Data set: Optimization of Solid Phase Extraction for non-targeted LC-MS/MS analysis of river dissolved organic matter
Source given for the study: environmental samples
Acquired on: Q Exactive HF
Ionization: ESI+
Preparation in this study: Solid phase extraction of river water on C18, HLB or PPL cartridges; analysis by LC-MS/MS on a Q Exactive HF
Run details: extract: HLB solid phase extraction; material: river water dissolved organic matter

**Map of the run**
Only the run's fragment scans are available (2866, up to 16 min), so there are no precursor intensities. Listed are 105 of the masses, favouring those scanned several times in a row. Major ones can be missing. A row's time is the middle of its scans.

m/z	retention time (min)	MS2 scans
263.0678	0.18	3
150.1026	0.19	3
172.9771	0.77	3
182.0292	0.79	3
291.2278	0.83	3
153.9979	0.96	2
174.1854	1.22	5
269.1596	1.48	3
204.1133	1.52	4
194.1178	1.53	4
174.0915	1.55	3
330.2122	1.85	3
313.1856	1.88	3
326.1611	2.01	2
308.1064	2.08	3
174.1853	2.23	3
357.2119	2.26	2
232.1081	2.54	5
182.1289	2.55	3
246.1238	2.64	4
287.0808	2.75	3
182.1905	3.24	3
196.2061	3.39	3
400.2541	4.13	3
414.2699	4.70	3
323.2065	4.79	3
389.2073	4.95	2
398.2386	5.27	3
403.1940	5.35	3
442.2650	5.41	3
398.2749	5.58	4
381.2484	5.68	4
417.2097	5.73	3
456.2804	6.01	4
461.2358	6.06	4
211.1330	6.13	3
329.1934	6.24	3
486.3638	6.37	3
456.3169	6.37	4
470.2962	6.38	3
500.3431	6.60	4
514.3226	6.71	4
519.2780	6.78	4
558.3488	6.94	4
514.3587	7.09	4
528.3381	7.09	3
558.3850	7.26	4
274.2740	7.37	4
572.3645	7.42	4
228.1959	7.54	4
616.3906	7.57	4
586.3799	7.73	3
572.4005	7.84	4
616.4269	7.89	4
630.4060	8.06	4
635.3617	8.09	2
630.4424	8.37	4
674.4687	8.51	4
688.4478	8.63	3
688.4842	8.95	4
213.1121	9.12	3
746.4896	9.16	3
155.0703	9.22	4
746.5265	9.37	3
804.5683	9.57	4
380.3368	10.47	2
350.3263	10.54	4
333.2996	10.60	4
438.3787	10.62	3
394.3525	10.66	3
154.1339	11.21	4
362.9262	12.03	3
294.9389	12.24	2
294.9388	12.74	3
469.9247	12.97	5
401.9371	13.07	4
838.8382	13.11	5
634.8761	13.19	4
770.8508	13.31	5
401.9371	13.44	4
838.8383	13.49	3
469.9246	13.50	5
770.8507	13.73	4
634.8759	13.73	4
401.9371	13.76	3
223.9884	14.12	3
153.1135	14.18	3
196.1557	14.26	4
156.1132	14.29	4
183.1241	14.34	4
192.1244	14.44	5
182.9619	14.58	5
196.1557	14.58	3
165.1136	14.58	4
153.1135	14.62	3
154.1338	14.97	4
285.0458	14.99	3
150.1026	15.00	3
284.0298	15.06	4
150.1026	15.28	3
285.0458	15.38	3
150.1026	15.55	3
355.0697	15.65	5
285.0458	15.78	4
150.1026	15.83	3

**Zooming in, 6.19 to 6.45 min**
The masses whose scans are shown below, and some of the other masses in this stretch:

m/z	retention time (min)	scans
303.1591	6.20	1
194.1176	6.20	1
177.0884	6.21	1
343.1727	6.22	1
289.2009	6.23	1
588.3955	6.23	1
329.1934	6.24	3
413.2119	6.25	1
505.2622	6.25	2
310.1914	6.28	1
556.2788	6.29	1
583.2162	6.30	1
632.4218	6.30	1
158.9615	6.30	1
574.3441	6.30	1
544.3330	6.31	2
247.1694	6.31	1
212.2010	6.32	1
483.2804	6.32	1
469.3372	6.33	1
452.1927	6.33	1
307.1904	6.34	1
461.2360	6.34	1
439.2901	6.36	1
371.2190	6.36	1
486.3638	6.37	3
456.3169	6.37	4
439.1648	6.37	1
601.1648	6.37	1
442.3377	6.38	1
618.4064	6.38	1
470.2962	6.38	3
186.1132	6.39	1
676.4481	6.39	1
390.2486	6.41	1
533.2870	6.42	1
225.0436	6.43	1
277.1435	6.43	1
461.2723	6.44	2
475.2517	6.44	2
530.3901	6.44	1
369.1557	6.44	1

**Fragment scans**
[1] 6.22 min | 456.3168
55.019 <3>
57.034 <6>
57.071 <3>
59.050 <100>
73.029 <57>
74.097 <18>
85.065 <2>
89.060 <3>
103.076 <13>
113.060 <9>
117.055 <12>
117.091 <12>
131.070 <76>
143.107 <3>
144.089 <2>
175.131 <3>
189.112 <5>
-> C21H46NO9+; most likely C21H42O9 as [M+NH4]+. No structure assigned.
Annotated peaks:
- 57.034 C3H5O+
- 59.050 C3H7O+
- 73.029 C3H5O2+
- 103.076 C5H11O2+
- 113.060 C6H9O2+
- 117.055 C5H9O3+
- 117.091 C6H13O2+
- 131.070 C6H11O3+
- 189.112 C9H17O4+
Structure candidates for C21H42O9 [M+NH4]+, most likely first:
- 0.08 CC(O)COC(C)COC(C)COC(C)COC(C)COC(C)COCCC(=O)O
- 0.06 CC(O)COC(C)COC(C)COC(C)COC(C)COC(C)COC(C)C(=O)O (in silico)
- 0.86 not listed

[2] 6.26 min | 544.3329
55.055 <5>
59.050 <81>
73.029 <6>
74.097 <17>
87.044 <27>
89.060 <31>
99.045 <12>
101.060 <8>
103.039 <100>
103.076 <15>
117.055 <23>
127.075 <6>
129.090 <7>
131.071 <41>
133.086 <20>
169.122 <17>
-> C24H50NO12+; most likely C24H46O12 as [M+NH4]+. No structure assigned.
Annotated peaks:
- 55.055 C4H7+
- 59.050 C3H7O+
- 73.029 C3H5O2+
- 87.044 C4H7O2+
- 89.060 C4H9O2+
- 99.045 C5H7O2+
- 101.060 C5H9O2+
- 103.039 C4H7O3+
- 103.076 C5H11O2+
- 117.055 C5H9O3+
- 127.075 C7H11O2+
- 131.071 C6H11O3+
- 133.086 C6H13O3+
- 169.122 C10H17O2+

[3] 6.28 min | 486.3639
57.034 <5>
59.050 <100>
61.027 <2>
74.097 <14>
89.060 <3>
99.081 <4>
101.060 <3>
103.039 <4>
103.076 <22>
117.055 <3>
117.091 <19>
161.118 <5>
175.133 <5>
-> C23H52NO9+; most likely C23H48O9 as [M+NH4]+. No structure assigned. Class: Organooxygen compounds.
Annotated peaks:
- 57.034 C3H5O+
- 59.050 C3H7O+
- 103.039 C4H7O3+
- 103.076 C5H11O2+
- 117.091 C6H13O2+
- 161.118 C8H17O3+
- 175.133 C9H19O3+
Structure candidates for C23H48O9 [M+NH4]+, most likely first:
- 0.11 CC(O)COC(C)COC(C)COC(C)COC(C)COC(C)COC(C)COCCO (in silico)
- 0.06 CC(CO)OCC(C)OCC(C)OCC(C)OCC(C)OCC(C)OCC(C)OCCO (in silico)
- 0.83 not listed

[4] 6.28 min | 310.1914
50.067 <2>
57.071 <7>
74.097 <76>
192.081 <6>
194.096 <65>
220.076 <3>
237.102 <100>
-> Best ion formula, uncertain: C19H24N3O+.
Annotated peaks:
- 57.071 C4H9+
- 74.097 C4H12N+
- 192.081 C14H10N+
- 194.096 C14H12N+
- 237.102 C15H13N2O+ (C4H11N lost)

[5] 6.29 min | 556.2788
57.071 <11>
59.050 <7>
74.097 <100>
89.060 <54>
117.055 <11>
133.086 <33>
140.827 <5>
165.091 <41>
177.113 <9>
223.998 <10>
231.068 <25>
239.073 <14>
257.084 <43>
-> Low-mass fragments fit 165.091 C10H13O2+, 133.086 C6H13O3+, 117.055 C5H9O3+, 89.060 C4H9O2+.

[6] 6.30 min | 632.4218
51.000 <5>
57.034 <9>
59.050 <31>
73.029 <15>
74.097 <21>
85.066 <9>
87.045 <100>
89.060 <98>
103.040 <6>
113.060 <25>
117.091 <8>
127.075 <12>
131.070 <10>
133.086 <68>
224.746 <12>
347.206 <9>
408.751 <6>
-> Composition C29H62NO13+; not identified further.
Annotated peaks:
- 57.034 C3H5O+
- 59.050 C3H7O+
- 73.029 C3H5O2+
- 85.066 C5H9O+
- 87.045 C4H7O2+
- 89.060 C4H9O2+
- 103.040 C4H7O3+
- 113.060 C6H9O2+
- 117.091 C6H13O2+
- 127.075 C7H11O2+
- 131.070 C6H11O3+
- 133.086 C6H13O3+

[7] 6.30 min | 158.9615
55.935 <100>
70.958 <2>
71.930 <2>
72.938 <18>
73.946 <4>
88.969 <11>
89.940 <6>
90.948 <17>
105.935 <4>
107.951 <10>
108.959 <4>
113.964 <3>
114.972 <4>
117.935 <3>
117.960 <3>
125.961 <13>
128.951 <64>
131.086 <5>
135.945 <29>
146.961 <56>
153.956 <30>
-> Likely salt cluster ion.

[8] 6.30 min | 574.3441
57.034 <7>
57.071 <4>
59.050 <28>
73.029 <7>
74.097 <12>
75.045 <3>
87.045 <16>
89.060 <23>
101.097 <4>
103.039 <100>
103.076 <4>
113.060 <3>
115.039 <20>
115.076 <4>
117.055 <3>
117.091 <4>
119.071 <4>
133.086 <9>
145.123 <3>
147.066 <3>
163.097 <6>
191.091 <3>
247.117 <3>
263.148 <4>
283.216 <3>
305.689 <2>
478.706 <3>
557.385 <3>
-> C25H52NO13+; most likely C25H48O13 as [M+NH4]+. No structure assigned.
Annotated peaks:
- 57.034 C3H5O+
- 59.050 C3H7O+
- 73.029 C3H5O2+
- 87.045 C4H7O2+
- 89.060 C4H9O2+
- 101.097 C6H13O+
- 103.039 C4H7O3+
- 115.039 C5H7O3+
- 117.091 C6H13O2+
- 133.086 C6H13O3+
- 163.097 C7H15O4+

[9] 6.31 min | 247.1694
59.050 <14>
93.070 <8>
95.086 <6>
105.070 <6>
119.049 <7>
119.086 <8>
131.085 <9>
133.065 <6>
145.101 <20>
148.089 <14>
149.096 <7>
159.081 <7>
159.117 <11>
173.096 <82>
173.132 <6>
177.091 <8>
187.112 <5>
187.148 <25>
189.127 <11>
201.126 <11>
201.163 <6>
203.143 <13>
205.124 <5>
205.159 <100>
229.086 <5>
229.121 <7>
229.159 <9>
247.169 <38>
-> Composition C16H23O2+; not identified further.
Annotated peaks:
- 59.050 C3H7O+
- 93.070 C7H9+
- 95.086 C7H11+
- 105.070 C8H9+
- 119.049 C8H7O+
- 119.086 C9H11+
- 131.085 C10H11+
- 133.065 C9H9O+
- 145.101 C11H13+
- 148.089 C10H12O+•
- 149.096 C10H13O+ (C6H10O lost)
- 159.081 C11H11O+ (C5H12O lost)
- 159.117 C12H15+ (C4H8O2 lost)
- 173.096 C12H13O+ (C4H10O lost)
- 173.132 C13H17+ (C3H6O2 lost)
- 177.091 C11H13O2+ (C5H10 lost)
- 187.112 C13H15O+ (C3H8O lost)
- 187.148 C14H19+ (C2H4O2 lost)
- 189.127 C13H17O+ (C3H6O lost)
- 201.163 C15H21+ (CH2O2 lost)
- 203.143 C14H19O+ (C2H4O lost)
- 205.159 C14H21O+ (C2H2O lost)
- 229.159 C16H21O+ (H2O lost)
- 247.169 C16H23O2+ precursor

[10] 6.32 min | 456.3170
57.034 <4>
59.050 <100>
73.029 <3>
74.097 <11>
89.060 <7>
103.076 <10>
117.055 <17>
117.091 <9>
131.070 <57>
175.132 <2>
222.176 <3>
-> C21H46NO9+; most likely C21H42O9 as [M+NH4]+. No structure assigned.
Annotated peaks:
- 59.050 C3H7O+
- 89.060 C4H9O2+
- 103.076 C5H11O2+
- 117.055 C5H9O3+
- 117.091 C6H13O2+
- 131.070 C6H11O3+
Structure candidates for C21H42O9 [M+NH4]+, most likely first:
- 0.06 CC(O)COC(C)COC(C)COC(C)COC(C)COC(C)COC(C)C(=O)O (in silico)
- 0.04 CC(O)COC(C)COC(C)COC(C)COC(C)COC(C)COCCC(=O)O
- 0.90 not listed

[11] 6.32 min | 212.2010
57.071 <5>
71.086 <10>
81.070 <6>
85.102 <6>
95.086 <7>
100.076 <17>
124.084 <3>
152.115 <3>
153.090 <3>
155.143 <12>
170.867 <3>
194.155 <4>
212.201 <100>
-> C13H26NO+; most likely C13H25NO as [M+H]+. No structure assigned.
Annotated peaks:
- 57.071 C4H9+
- 71.086 C5H11+
- 81.070 C6H9+
- 85.102 C6H13+
- 95.086 C7H11+
- 100.076 C5H10NO+
- 155.143 C10H19O+ (C3H7N lost)
- 212.201 C13H26NO+ precursor

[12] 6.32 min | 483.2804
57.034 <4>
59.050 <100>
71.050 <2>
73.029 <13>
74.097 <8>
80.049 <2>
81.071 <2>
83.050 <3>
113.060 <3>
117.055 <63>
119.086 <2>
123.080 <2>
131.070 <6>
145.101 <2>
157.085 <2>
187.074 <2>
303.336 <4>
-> Composition C22H43O11+; not identified further. This ion alone may not settle the call.
Annotated peaks:
- 59.050 C3H7O+
- 73.029 C3H5O2+
- 117.055 C5H9O3+
- 131.070 C6H11O3+

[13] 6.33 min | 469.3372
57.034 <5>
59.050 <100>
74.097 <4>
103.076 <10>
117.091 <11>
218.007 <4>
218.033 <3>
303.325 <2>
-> Comes out with scan 3, and the two masses fit one molecule, C23H48O9, as [M+NH4]+ there and [M+H]+ here. The ion is then C23H49O9+.
Annotated peaks:
- 57.034 C3H5O+
- 59.050 C3H7O+
- 103.076 C5H11O2+
- 117.091 C6H13O2+

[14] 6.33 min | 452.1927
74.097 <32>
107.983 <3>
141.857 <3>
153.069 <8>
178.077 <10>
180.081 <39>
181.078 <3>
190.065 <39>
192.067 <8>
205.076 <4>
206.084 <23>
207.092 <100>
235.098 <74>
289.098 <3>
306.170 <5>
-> C23H26N5O5+; most likely C23H25N5O5 as [M+H]+. No structure assigned.
Annotated peaks:
- 74.097 C4H12N+
- 153.069 C12H9+
- 178.077 C14H10+•
- 180.081 C13H10N+
- 190.065 C14H8N+
- 206.084 C14H10N2+•
- 207.092 C14H11N2+
Structure candidates for C23H25N5O5 [M+H]+, most likely first:
- 0.12 CC(C)C(C(=O)O)N(Cc1ccc(-c2ccccc2-c2nn[nH]n2)cc1)C(=O)CCC(=O)O (in silico)
- 0.88 not listed

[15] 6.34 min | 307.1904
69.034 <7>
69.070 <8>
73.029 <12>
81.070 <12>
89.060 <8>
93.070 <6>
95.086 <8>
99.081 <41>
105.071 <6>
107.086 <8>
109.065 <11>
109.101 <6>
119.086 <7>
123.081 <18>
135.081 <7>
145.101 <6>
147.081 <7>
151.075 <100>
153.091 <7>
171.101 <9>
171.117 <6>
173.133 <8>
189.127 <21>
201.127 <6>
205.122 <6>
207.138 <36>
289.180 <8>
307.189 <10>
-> Composition C18H27O4+; not identified further.
Annotated peaks:
- 69.034 C4H5O+
- 69.070 C5H9+
- 73.029 C3H5O2+
- 81.070 C6H9+
- 93.070 C7H9+
- 95.086 C7H11+
- 99.081 C6H11O+
- 105.071 C8H9+
- 107.086 C8H11+
- 109.065 C7H9O+
- 109.101 C8H13+
- 119.086 C9H11+
- 123.081 C8H11O+
- 135.081 C9H11O+
- 145.101 C11H13+
- 147.081 C10H11O+
- 151.075 C9H11O2+
- 153.091 C9H13O2+
- 171.101 C9H15O3+
- 171.117 C13H15+
- 173.133 C13H17+
- 189.127 C13H17O+
- 201.127 C14H17O+
- 205.122 C13H17O2+
- 207.138 C13H19O2+
- 289.180 C18H25O3+ (H2O lost)
- 307.189 C18H27O4+ precursor

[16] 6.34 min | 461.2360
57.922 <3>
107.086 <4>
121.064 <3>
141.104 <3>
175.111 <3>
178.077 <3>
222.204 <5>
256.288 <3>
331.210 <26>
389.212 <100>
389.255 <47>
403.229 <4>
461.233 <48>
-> Composition C20H38NaO10+; not identified further. A better scan would help confirm this.

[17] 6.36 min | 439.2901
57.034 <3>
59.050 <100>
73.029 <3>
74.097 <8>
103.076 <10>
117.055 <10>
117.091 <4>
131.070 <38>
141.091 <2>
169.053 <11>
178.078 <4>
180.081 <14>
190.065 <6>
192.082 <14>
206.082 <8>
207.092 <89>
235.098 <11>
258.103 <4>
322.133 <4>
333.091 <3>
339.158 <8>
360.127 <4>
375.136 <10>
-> Elutes with scan 1, and together they fit one molecule, C21H42O9, as [M+NH4]+ there and [M+H]+ here. That would make the ion C21H43O9+.
Annotated peaks:
- 59.050 C3H7O+
- 103.076 C5H11O2+
- 117.055 C5H9O3+
- 131.070 C6H11O3+
- 235.098 C13H15O4+

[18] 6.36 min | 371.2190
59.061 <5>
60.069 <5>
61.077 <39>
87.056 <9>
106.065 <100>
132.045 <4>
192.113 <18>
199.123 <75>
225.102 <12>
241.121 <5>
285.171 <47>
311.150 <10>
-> [M+H]+ of C19H26N6O2; best candidate, uncertain: CN(C)NC(=O)Nc1ccc(Cc2ccc(NC(=O)NN(C)C)cc2)cc1. Class: Benzene and substituted derivatives.
Annotated peaks:
- 59.061 C2H7N2+
- 61.077 C2H9N2+
- 87.056 C3H7N2O+
- 106.065 C7H8N+
- 192.113 C10H14N3O+
- 199.123 C13H15N2+
- 225.102 C14H13N2O+
- 285.171 C16H21N4O+ (C3H6N2O lost)
- 311.150 C17H19N4O2+ (C2H8N2 lost)
Structure candidates for C19H26N6O2 [M+H]+, most likely first:
- 0.54 CN(C)NC(=O)Nc1ccc(Cc2ccc(NC(=O)NN(C)C)cc2)cc1
- 0.05 CN(C)NC(=O)Nc1ccccc1Cc1ccccc1NC(=O)NN(C)C
- 0.41 not listed

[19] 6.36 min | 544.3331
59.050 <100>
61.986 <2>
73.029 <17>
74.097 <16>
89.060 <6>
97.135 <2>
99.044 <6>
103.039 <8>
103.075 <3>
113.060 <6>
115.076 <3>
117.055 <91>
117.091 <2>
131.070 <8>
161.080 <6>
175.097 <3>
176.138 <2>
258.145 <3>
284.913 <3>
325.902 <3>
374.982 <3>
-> C24H50NO12+; most likely C24H46O12 as [M+NH4]+. No structure assigned.
Annotated peaks:
- 59.050 C3H7O+
- 73.029 C3H5O2+
- 89.060 C4H9O2+
- 99.044 C5H7O2+
- 103.039 C4H7O3+
- 113.060 C6H9O2+
- 117.055 C5H9O3+
- 131.070 C6H11O3+
- 161.080 C7H13O4+
Structure candidates for C24H46O12 [M+NH4]+, most likely first:
- 0.18 COC(=O)COCCOCCOCCOCCOCCOCCOCCOCCC(=O)OC(C)(C)C
- 0.06 CCOC(=O)CCOCCOCCOCCOCCOCCOCCOCCOCCC(=O)OCC
- 0.05 CC(C)(C)OC(=O)CCOCCOCCOCCOCCOCCOCCOCCOCCC(=O)O
- 0.04 COC(=O)CCOCCOCCOCCOCCOCCOCCOCCOCC(=O)OC(C)(C)C
- 0.67 not listed

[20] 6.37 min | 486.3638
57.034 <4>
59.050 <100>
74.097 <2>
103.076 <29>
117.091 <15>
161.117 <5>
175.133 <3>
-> C23H52NO9+; most likely C23H48O9 as [M+NH4]+. No structure assigned. Class: Organooxygen compounds.
Annotated peaks:
- 57.034 C3H5O+
- 59.050 C3H7O+
- 103.076 C5H11O2+
- 117.091 C6H13O2+
- 161.117 C8H17O3+
Structure candidates for C23H48O9 [M+NH4]+, most likely first:
- 0.09 CC(O)COC(C)COC(C)COC(C)COC(C)COC(C)COC(C)COCCO (in silico)
- 0.03 CC(CO)OCC(C)OCC(C)OCC(C)OCC(C)OCC(C)OCC(C)OCCO (in silico)
- 0.88 not listed

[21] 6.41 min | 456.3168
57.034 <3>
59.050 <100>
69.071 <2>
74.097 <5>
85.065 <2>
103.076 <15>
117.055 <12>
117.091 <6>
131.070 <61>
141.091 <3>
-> C21H46NO9+; most likely C21H42O9 as [M+NH4]+. No structure assigned.
Annotated peaks:
- 59.050 C3H7O+
- 103.076 C5H11O2+
- 117.055 C5H9O3+
- 117.091 C6H13O2+
- 131.070 C6H11O3+
Structure candidates for C21H42O9 [M+NH4]+, most likely first:
- 0.06 CC(O)COC(C)COC(C)COC(C)COC(C)COC(C)COC(C)C(=O)O (in silico)
- 0.04 CC(O)COC(C)COC(C)COC(C)COC(C)COC(C)COCCC(=O)O
- 0.90 not listed

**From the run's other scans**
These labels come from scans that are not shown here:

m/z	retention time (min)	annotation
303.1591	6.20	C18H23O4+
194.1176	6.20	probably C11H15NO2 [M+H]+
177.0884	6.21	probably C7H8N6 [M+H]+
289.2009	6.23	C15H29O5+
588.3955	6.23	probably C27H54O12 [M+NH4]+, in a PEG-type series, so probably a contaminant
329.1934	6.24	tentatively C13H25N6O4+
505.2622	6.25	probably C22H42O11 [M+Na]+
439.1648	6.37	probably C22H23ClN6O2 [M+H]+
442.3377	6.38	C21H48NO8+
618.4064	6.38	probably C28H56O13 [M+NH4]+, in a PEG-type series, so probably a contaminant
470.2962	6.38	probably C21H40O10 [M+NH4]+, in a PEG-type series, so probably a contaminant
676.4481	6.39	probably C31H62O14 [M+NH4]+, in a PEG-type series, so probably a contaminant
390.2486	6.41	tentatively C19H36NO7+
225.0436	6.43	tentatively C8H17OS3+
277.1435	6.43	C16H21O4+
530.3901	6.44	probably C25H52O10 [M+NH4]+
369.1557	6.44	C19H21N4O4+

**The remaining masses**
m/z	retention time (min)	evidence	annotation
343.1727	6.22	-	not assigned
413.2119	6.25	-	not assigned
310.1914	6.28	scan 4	tentatively C19H24N3O+
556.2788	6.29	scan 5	not assigned
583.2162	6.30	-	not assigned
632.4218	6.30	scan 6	C29H62NO13+, in a PEG-type series, so probably a contaminant
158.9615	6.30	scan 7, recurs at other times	probably a salt cluster ion (perhaps background, or a peak's tail)
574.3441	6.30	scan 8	probably C25H48O13 [M+NH4]+, in a PEG-type series, so probably a contaminant
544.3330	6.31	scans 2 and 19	probably C24H46O12 [M+NH4]+
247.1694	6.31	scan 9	C16H23O2+
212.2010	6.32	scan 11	probably C13H25NO [M+H]+
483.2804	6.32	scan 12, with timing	probably [M+H]+ of the molecule that gives 505.2622 (C22H42O11)
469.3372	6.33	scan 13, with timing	probably [M+H]+ of the molecule that gives 486.3638 (C23H48O9)
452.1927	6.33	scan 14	probably C23H25N5O5 [M+H]+
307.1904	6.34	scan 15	C18H27O4+
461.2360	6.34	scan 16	probably C20H38NaO10+
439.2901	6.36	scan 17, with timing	probably [M+H]+ of the molecule that gives 456.3169 (C21H42O9), in a PEG-type series, so probably a contaminant
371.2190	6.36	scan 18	tentatively CN(C)NC(=O)Nc1ccc(Cc2ccc(NC(=O)NN(C)C)cc2)cc1, C19H26N6O2 [M+H]+
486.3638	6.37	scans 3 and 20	probably C23H48O9 [M+NH4]+
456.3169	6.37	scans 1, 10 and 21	probably C21H42O9 [M+NH4]+, in a PEG-type series, so probably a contaminant
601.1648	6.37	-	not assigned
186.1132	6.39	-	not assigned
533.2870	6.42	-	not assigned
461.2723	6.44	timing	probably [M+Na]+ of the molecule that gives 456.3169 (C21H42O9), in a PEG-type series, so probably a contaminant
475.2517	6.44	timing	probably [M+Na]+ of the molecule that gives 470.2962 (C21H40O10), in a PEG-type series, so probably a contaminant

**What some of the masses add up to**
- At 6.25 min, 2 masses probably come from one molecule, C22H42O11: 505.2622 [M+Na]+ and 483.2804 [M+H]+.
- At 6.37 min, 2 masses probably come from one molecule, C23H48O9: 486.3638 [M+NH4]+ and 469.3372 [M+H]+.
- At 6.37 min, 3 masses probably come from one molecule, C21H42O9, in a PEG-type series, so probably a contaminant: 456.3169 [M+NH4]+, 439.2901 [M+H]+ and 461.2723 [M+Na]+.
- At 6.38 min, 2 masses probably come from one molecule, C21H40O10, in a PEG-type series, so probably a contaminant: 470.2962 [M+NH4]+ and 475.2517 [M+Na]+.